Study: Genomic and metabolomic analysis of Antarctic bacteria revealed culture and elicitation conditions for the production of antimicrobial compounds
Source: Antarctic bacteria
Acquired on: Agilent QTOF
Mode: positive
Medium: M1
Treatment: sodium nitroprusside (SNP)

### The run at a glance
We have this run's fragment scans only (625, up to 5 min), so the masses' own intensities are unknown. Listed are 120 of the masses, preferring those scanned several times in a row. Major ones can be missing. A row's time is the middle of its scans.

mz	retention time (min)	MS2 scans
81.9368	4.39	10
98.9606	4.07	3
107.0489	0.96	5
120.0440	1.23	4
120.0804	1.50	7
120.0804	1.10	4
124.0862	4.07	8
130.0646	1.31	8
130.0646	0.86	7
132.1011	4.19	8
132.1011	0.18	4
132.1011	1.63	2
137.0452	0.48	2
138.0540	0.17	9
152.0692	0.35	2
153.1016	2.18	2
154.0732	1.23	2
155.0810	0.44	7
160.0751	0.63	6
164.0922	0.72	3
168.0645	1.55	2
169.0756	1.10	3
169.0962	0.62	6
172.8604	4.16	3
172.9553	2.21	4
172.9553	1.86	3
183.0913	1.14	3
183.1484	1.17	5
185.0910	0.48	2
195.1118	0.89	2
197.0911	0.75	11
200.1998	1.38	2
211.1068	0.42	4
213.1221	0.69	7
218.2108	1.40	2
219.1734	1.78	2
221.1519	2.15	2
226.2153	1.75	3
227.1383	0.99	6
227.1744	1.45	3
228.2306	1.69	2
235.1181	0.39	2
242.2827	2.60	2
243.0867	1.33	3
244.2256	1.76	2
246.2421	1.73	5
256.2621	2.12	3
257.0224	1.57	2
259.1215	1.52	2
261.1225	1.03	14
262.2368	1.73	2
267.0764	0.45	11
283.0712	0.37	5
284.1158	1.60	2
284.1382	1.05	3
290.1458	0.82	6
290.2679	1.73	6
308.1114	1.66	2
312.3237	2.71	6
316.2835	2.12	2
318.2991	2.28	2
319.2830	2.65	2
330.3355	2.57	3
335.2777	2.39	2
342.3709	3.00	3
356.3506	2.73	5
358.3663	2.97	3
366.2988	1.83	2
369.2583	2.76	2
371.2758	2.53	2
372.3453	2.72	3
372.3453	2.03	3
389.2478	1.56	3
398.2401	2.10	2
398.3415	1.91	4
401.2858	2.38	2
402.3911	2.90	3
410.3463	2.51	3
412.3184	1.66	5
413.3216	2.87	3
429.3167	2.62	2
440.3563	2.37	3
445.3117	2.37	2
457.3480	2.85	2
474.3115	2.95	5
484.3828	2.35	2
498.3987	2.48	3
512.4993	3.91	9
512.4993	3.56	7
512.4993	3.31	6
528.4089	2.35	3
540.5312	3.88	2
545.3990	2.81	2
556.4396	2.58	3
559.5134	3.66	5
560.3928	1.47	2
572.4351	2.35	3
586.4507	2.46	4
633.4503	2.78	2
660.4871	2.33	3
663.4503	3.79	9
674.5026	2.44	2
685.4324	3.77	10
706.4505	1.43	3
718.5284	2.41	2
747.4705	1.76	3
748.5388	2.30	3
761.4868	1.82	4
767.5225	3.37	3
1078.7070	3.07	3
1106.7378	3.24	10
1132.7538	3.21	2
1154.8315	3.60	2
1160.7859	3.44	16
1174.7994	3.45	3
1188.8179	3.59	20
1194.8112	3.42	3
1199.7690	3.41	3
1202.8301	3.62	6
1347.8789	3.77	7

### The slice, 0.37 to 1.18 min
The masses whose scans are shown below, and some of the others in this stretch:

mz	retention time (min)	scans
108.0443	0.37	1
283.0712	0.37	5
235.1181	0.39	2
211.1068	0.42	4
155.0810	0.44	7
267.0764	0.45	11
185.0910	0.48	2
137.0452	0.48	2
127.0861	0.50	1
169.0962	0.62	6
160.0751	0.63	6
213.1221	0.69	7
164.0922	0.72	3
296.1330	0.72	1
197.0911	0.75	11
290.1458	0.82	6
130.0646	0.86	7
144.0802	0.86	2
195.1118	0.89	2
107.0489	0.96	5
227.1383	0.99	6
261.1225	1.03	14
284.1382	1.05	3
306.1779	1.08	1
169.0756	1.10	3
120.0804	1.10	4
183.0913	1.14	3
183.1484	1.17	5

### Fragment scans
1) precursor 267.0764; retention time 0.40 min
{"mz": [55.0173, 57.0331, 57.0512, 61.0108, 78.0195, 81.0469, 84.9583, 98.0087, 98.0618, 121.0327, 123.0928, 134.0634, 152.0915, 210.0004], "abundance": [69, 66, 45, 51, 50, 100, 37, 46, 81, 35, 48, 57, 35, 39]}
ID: Ion formula probably C10H16N2NaO3S+. A better scan would help confirm this. (p = 0.69).
Peak assignments: 55.0173 C3H3O+; 57.0331 C3H5O+; 61.0108 C2H5S+; 78.0195 CH4NO3+ loss of C9H12NNaS; 121.0327 C4H9O2S+ loss of C6H7N2NaO; 123.0928 C7H11N2+ loss of C3H5NaO3S; 134.0634 C5H12NOS+ loss of C5H4NNaO2
Possible structures for C10H16N2O3S [M+Na]+ (probability): Cyclo(L-Pro-OMet), C[S+]([O-])CCC1NC(=O)C2CCCN2C1=O: 0.26; something else: 0.74

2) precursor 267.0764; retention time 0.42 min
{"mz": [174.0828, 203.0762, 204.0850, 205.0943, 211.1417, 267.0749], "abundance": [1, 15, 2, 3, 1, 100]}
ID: Ion formula probably C10H16N2NaO3S+. A better scan would help confirm this.

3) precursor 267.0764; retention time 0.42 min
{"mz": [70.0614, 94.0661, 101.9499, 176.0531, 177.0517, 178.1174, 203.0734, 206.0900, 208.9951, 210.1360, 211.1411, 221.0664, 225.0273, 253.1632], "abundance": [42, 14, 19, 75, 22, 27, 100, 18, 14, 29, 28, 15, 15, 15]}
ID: Ion formula probably C10H16N2NaO3S+. A better scan would help confirm this. (p = 0.69).
Peak assignments: 94.0661 C6H8N+ loss of C4H8NNaO3S; 176.0531 C10H10NS+; 177.0517 C8H10NaO3+ loss of C2H6N2S; 203.0734 C9H15O3S+ loss of CHN2Na
Possible structures for C10H16N2O3S [M+Na]+ (probability): Cyclo(L-Pro-OMet), C[S+]([O-])CCC1NC(=O)C2CCCN2C1=O: 0.26; something else: 0.74

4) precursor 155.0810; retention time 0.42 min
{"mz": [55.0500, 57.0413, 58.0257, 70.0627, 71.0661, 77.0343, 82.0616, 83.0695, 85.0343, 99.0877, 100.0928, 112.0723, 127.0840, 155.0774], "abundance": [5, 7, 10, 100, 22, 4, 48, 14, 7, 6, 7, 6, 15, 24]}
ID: The ion is C7H11N2O2+. A better scan would help confirm this. Much of the strong signal is not assigned to this ion.

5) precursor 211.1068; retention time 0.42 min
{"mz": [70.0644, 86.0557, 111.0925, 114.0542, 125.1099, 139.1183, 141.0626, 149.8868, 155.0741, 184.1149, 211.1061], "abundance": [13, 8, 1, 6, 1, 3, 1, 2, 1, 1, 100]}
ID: Tentatively Cyclic-Pro-hyp, O=C1C2CC(O)CN2C(=O)C2CCCN12 or a related isomer (C10H14N2O3, [M+H]+). (p = 0.56). Class: Carboxylic acids and derivatives. A better scan would help confirm this.
Peak assignments: 70.0644 C4H8N+ loss of C6H7NO3; 111.0925 C6H11N2+ loss of C4H4O3; 114.0542 C5H8NO2+ loss of C5H7NO; 211.1061 C10H15N2O3+ precursor

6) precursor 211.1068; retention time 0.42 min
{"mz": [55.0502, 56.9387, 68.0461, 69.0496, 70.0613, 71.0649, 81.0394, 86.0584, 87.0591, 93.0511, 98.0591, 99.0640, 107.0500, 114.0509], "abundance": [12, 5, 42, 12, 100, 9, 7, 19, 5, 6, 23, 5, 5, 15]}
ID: The ion is C10H15N2O3+. A better scan would help confirm this.

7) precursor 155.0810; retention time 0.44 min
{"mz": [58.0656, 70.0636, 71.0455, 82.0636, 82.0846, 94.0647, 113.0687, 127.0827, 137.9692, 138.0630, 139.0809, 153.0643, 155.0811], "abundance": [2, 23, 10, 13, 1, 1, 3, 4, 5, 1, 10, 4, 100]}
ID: Ion C7H11N2O2+, likely [M+H]+ of C7H10N2O2; structure open.

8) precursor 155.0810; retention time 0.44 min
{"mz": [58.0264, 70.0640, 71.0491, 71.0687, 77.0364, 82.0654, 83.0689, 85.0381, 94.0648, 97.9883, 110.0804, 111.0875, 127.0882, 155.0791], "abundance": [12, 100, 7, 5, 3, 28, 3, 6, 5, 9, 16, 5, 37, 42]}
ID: Ion C7H11N2O2+, likely [M+H]+ of C7H10N2O2; structure open. A better scan would help confirm this. (p = 0.83).
Peak assignments: 70.0640 C4H8N+ loss of C3H3NO2; 71.0491 C4H7O+ loss of C3H4N2O; 82.0654 C5H8N+ loss of C2H3NO2; 85.0381 C3H5N2O+ loss of C4H6O; 94.0648 C6H8N+ loss of CH3NO2
Possible structures for C7H10N2O2 [M+H]+ (probability): Cyclo-prolylglycine, O=C1NCC(=O)N2CCCC12: 0.11; 3-prop-2-enylpiperazine-2,5-dione, C=CCC1NC(=O)CNC1=O: 0.05; 3-propan-2-ylidenepiperazine-2,5-dione, CC(C)=C1NC(=O)CNC1=O: 0.03; something else: 0.81

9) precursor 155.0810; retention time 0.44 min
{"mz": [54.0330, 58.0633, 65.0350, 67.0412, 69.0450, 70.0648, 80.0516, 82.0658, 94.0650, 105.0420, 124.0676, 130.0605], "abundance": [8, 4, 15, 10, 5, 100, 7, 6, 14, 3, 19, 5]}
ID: Tentatively Cyclo-prolylglycine, O=C1NCC(=O)N2CCCC12 or a related isomer (C7H10N2O2, [M+H]+). (p = 0.50). Class: Carboxylic acids and derivatives.
Peak assignments: 54.0330 C3H4N+ loss of C4H7NO2; 69.0450 C3H5N2+ loss of C4H6O2; 70.0648 C4H8N+ loss of C3H3NO2; 82.0658 C5H8N+ loss of C2H3NO2; 94.0650 C6H8N+ loss of CH3NO2

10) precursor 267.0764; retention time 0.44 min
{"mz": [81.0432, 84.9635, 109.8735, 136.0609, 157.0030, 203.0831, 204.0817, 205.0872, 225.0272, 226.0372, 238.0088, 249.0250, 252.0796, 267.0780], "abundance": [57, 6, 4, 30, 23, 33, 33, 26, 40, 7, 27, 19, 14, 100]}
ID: Ion formula probably C10H16N2NaO3S+. A better scan would help confirm this.

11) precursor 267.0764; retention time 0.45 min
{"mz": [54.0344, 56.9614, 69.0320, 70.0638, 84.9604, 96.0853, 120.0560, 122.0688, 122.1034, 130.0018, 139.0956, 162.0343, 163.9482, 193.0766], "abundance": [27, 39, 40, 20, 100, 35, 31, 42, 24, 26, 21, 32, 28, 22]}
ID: Ion formula probably C10H16N2NaO3S+. A better scan would help confirm this. (p = 0.69).
Peak assignments: 54.0344 C3H4N+; 70.0638 C4H8N+ loss of C6H8NNaO3S; 162.0343 C7H9NNaS+ loss of C3H7NO3; 193.0766 C8H14N2NaS+ loss of C2H2O3
Possible structures for C10H16N2O3S [M+Na]+ (probability): Cyclo(L-Pro-OMet), C[S+]([O-])CCC1NC(=O)C2CCCN2C1=O: 0.26; something else: 0.74

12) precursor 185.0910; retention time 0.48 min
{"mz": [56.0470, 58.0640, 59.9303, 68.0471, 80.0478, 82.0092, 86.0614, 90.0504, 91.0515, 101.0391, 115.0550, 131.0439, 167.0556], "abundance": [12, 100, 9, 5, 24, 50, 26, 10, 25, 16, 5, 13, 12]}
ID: Ion C8H13N2O3+, likely [M+H]+ of C8H12N2O3; structure open. A better scan would help confirm this. (p = 0.85).
Peak assignments: 58.0640 C3H8N+ loss of C5H5NO3; 80.0478 C5H6N+ loss of C3H7NO3; 91.0515 C2H7N2O2+ loss of C6H6O; 131.0439 C4H7N2O3+ loss of C4H6
Possible structures for C8H12N2O3 [M+H]+ (probability): S,R,R-cyclo(Ala, OHPro), CC1N=C(O)C2CC(O)CN2C1=O: 0.09; pentizidone, CC(=O)C=C(C)NC1CON=C1O: 0.04; something else: 0.87

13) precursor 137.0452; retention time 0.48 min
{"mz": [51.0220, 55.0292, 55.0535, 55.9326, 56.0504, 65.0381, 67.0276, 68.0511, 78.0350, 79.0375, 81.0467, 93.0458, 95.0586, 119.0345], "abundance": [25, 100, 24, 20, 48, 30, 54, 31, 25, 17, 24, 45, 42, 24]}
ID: Tentatively Allopurinol, Oc1ncnc2n[nH]cc12 (C5H4N4O, [M+H]+).

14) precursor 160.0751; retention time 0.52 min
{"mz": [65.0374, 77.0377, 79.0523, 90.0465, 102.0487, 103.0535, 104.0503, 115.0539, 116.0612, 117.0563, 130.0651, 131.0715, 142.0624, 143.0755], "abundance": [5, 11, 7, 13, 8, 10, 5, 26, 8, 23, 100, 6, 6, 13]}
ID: Ion C10H10NO+, likely [M+H]+ of C10H9NO; structure open. (p = 0.96).
Peak assignments: 65.0374 C5H5+ loss of C5H5NO; 77.0377 C6H5+ loss of C4H5NO; 103.0535 C8H7+ loss of C2H3NO; 104.0503 C7H6N+ loss of C3H4O; 115.0539 C9H7+ loss of CH3NO; 130.0651 C9H8N+ loss of CH2O

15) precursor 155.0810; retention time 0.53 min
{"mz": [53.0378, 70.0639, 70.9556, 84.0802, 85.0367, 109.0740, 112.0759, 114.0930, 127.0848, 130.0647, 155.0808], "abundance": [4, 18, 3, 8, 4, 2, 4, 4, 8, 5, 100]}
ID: Ion C7H11N2O2+, likely [M+H]+ of C7H10N2O2; structure open. (p = 0.96).
Peak assignments: 53.0378 C4H5+ loss of C3H6N2O2; 70.0639 C4H8N+ loss of C3H3NO2; 84.0802 C5H10N+ loss of C2HNO2; 112.0759 C6H10NO+ loss of HNCO; 127.0848 C6H11N2O+ loss of CO; 155.0808 C7H11N2O2+ precursor
Possible structures for C7H10N2O2 [M+H]+ (probability): Cyclo-prolylglycine, O=C1NCC(=O)N2CCCC12: 0.37; 2-[(2S)-pyrrolidin-2-yl]-4H-1,3-oxazol-5-one, O=C1CN=C(C2CCCN2)O1: 0.07; 3-propylidenepiperazine-2,5-dione, CCC=C1NC(=O)CNC1=O: 0.06; something else: 0.50

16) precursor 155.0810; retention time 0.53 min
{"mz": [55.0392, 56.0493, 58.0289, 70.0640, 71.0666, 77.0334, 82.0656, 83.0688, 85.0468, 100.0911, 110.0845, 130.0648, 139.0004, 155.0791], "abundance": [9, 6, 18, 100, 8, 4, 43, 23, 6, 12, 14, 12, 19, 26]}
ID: Ion C7H11N2O2+, likely [M+H]+ of C7H10N2O2; structure open. (p = 0.95). Class: Carboxylic acids and derivatives.
Peak assignments: 56.0493 C3H6N+ loss of C4H5NO2; 58.0289 C2H4NO+ loss of C5H7NO; 70.0640 C4H8N+ loss of C3H3NO2; 82.0656 C5H8N+ loss of C2H3NO2
Possible structures for C7H10N2O2 [M+H]+ (probability): Cyclo-prolylglycine, O=C1NCC(=O)N2CCCC12: 0.36; 3-prop-2-enylpiperazine-2,5-dione, C=CCC1NC(=O)CNC1=O: 0.15; 3-propan-2-ylidenepiperazine-2,5-dione, CC(C)=C1NC(=O)CNC1=O: 0.06; 6,7,8,8a-tetrahydro-4H-pyrrolo[1,2-a]pyrazine-1,3-dione, O=C1CN2CCCC2C(=O)N1: 0.03; something else: 0.40

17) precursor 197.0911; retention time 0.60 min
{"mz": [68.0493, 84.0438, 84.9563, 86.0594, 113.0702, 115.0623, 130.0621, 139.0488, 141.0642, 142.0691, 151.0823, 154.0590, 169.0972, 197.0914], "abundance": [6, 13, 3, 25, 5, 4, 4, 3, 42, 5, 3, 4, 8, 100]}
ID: The ion is C9H13N2O3+. (p = 0.99).
Peak assignments: 68.0493 C4H6N+ loss of C5H7NO3; 84.0438 C4H6NO+ loss of C5H7NO2; 86.0594 C4H8NO+ loss of C5H5NO2; 113.0702 C5H9N2O+ loss of C4H4O2; 139.0488 C6H7N2O2+ loss of C3H6O; 141.0642 C6H9N2O2+ loss of C3H4O; 169.0972 C8H13N2O2+ loss of CO; 197.0914 C9H13N2O3+ precursor
Possible structures (probability): CC=C1NC(=O)C2CC(O)CN2C1=O as [M+H]+ (in silico): 0.11; O=C1NC(CCO)C(=O)N2CC(O)CC12 as [M+H-H2O]+: 0.05; something else: 0.84

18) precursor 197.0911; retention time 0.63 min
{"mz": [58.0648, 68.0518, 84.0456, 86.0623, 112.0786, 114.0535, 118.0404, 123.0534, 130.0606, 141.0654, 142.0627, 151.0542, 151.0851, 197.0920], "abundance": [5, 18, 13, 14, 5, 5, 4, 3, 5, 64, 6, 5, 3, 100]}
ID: The ion is C9H13N2O3+. (p = 0.99).
Peak assignments: 58.0648 C3H8N+ loss of C6H5NO3; 84.0456 C4H6NO+ loss of C5H7NO2; 114.0535 C5H8NO2+ loss of C4H5NO; 123.0534 C6H7N2O+ loss of C3H6O2; 141.0654 C6H9N2O2+ loss of C3H4O; 151.0851 C8H11N2O+ loss of CH2O2; 197.0920 C9H13N2O3+ precursor
Possible structures (probability): CC=C1NC(=O)C2CC(O)CN2C1=O as [M+H]+ (in silico): 0.11; O=C1NC(CCO)C(=O)N2CC(O)CC12 as [M+H-H2O]+: 0.05; something else: 0.84

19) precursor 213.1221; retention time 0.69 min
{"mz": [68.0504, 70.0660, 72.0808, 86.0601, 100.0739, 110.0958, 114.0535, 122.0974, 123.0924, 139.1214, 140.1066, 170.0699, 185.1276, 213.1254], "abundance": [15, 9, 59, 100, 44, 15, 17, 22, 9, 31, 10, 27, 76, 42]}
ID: Ion C10H17N2O3+, likely [M+H]+ of C10H16N2O3; structure open. (p = 0.96). Class: Carboxylic acids and derivatives.
Peak assignments: 68.0504 C4H6N+ loss of C6H11NO3; 70.0660 C4H8N+ loss of C6H9NO3; 72.0808 C4H10N+ loss of C6H7NO3; 86.0601 C4H8NO+ loss of C6H9NO2; 100.0739 C5H10NO+ loss of C5H7NO2; 110.0958 C7H12N+ loss of C3H5NO3; 114.0535 C5H8NO2+ loss of C5H9NO; 122.0974 C8H12N+ loss of C2H5NO3; 123.0924 C7H11N2+ loss of C3H6O3; 139.1214 C8H15N2+ loss of C2H2O3; 140.1066 C8H14NO+ loss of C2H3NO2; 185.1276 C9H17N2O2+ loss of CO
Possible structures for C10H16N2O3 [M+H]+ (probability): CC(C)C1NC(=O)C2CC(O)CN2C1=O: 0.48; CC(C)C1NC(=O)C2C(O)CCN2C1=O: 0.06; something else: 0.46

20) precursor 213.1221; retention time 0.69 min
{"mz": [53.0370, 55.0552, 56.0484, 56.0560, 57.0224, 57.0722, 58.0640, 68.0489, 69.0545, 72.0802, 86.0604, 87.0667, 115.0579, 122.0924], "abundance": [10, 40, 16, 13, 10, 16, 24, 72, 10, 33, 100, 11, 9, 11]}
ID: Ion C10H17N2O3+, likely [M+H]+ of C10H16N2O3; structure open. (p = 0.95). Class: Carboxylic acids and derivatives.
Peak assignments: 53.0370 C4H5+ loss of C6H12N2O3; 55.0552 C4H7+ loss of C6H10N2O3; 56.0484 C3H6N+ loss of C7H11NO3; 58.0640 C3H8N+ loss of C7H9NO3; 68.0489 C4H6N+ loss of C6H11NO3; 72.0802 C4H10N+ loss of C6H7NO3; 86.0604 C4H8NO+ loss of C6H9NO2
Possible structures for C10H16N2O3 [M+H]+ (probability): CC(C)C1NC(=O)C2CC(O)CN2C1=O: 0.49; CC(C)C1NC(=O)C2C(O)CCN2C1=O: 0.10; something else: 0.41

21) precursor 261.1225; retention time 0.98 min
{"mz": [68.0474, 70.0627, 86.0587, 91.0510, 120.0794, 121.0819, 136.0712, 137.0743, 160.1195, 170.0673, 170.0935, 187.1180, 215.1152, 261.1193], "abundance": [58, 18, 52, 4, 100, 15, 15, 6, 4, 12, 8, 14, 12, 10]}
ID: Ion C14H17N2O3+, likely [M+H]+ of C14H16N2O3; structure open. (p = 0.91). Class: Carboxylic acids and derivatives.
Peak assignments: 86.0587 C4H8NO+ loss of C10H9NO2; 91.0510 C2H7N2O2+ loss of C12H10O; 120.0794 C8H10N+ loss of C6H7NO3; 215.1152 C13H15N2O+ loss of CH2O2
Possible structures for C14H16N2O3 [M+H]+ (probability): cyclo(Phe-4-Hyp), O=C1C(Cc2ccccc2)N=C(O)C2CC(O)CN12: 0.25; cyclo(-L-Phe-D-6-Hyp), O=C1C(Cc2ccccc2)N=C(O)C2(O)CCCN12: 0.21; 3S-hydroxylcyclo(S-Pro-S-Phe), O=C1NC(Cc2ccccc2)C(=O)N2C(O)CCC12: 0.15; something else: 0.39

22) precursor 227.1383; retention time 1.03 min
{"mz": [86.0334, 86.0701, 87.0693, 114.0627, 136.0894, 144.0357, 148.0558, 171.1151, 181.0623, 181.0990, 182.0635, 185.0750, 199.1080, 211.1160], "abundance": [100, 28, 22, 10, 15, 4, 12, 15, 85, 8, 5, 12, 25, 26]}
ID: Ion formula probably C11H19N2O3+. A better scan would help confirm this.

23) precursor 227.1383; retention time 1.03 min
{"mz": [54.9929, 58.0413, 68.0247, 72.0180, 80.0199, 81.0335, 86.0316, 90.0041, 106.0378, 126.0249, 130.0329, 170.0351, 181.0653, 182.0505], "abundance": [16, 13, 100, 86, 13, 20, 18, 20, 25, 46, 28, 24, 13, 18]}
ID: Ion formula probably C11H19N2O3+. A better scan would help confirm this. Much of the strong signal is not assigned to this ion.

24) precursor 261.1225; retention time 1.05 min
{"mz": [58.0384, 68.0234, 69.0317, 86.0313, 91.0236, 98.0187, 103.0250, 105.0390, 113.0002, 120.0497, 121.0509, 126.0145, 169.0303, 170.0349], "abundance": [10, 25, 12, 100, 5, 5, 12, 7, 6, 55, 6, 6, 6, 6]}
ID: The ion is C14H17N2O3+. A better scan would help confirm this. Much of the strong signal is not assigned to this ion.

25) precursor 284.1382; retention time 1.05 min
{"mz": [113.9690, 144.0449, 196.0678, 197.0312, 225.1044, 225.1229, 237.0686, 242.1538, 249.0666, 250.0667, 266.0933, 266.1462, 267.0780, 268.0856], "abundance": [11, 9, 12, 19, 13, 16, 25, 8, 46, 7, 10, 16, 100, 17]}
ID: Ion formula probably C16H18N3O2+. A better scan would help confirm this.

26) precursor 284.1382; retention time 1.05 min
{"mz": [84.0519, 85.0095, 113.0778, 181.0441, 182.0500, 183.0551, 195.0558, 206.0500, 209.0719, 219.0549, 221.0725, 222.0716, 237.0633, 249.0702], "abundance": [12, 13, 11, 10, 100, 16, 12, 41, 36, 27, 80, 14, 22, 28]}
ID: Ion formula probably C16H18N3O2+. A better scan would help confirm this. Much of the strong signal is not assigned to this ion.

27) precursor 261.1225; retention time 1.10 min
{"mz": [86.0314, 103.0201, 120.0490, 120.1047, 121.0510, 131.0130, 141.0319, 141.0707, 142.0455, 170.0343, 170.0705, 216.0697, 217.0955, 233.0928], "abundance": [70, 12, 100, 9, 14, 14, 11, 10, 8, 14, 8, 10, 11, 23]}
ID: The ion is C14H17N2O3+. A better scan would help confirm this.

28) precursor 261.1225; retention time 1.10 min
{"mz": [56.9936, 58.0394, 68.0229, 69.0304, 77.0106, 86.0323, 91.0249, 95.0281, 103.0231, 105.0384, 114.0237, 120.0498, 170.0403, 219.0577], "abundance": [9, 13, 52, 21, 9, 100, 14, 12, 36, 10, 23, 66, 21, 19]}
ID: The ion is C14H17N2O3+. A better scan would help confirm this. Much of the strong signal is not assigned to this ion.

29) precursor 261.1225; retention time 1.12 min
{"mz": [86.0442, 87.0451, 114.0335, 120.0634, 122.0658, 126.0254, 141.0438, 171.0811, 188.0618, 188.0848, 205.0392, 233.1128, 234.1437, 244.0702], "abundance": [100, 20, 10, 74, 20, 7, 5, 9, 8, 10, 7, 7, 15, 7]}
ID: Ion formula probably C14H17N2O3+. A better scan would help confirm this.

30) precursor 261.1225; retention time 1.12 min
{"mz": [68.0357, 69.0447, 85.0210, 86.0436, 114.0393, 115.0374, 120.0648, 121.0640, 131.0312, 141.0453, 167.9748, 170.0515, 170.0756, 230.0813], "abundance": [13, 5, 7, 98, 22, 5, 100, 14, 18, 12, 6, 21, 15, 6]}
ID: Ion formula probably C14H17N2O3+. A better scan would help confirm this.

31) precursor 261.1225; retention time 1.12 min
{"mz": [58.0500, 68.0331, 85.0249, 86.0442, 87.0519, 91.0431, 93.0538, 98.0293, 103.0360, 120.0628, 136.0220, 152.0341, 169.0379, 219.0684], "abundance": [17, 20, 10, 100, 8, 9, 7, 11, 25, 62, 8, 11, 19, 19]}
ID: Ion formula probably C14H17N2O3+. A better scan would help confirm this. Much of the strong signal is not assigned to this ion.

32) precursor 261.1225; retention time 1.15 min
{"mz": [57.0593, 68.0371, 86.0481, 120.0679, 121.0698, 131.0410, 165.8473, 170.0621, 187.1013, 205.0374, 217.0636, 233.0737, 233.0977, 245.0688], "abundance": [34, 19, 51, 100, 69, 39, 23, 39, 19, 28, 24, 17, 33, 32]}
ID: The ion is C14H17N2O3+. A better scan would help confirm this.

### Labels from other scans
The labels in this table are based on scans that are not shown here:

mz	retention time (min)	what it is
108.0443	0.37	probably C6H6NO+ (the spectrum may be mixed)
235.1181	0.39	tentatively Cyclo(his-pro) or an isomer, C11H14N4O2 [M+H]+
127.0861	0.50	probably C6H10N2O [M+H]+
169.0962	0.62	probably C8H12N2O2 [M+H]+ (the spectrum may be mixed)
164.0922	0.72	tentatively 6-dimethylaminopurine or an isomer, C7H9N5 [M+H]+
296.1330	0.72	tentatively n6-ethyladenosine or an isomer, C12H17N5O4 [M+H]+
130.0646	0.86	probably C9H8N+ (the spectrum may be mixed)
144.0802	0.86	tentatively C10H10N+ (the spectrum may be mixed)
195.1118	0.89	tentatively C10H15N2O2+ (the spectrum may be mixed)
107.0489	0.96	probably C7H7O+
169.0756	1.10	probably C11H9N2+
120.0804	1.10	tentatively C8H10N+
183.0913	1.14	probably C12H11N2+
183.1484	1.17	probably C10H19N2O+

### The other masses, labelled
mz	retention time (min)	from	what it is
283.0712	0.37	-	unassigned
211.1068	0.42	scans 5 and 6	tentatively Cyclic-Pro-hyp or an isomer, C10H14N2O3 [M+H]+
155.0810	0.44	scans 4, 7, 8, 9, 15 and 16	tentatively Cyclo-prolylglycine or an isomer, C7H10N2O2 [M+H]+
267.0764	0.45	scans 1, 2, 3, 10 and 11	tentatively C10H16N2NaO3S+
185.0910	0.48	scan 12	probably C8H12N2O3 [M+H]+
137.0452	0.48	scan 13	tentatively Allopurinol, C5H4N4O [M+H]+
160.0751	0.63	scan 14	probably C10H9NO [M+H]+
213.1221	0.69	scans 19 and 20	probably C10H16N2O3 [M+H]+
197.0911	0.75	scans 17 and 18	C9H13N2O3+
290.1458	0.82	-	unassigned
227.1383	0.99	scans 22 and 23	tentatively C11H19N2O3+
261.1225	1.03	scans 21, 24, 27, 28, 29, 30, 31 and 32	probably C14H16N2O3 [M+H]+
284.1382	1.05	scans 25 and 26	tentatively C16H18N3O2+
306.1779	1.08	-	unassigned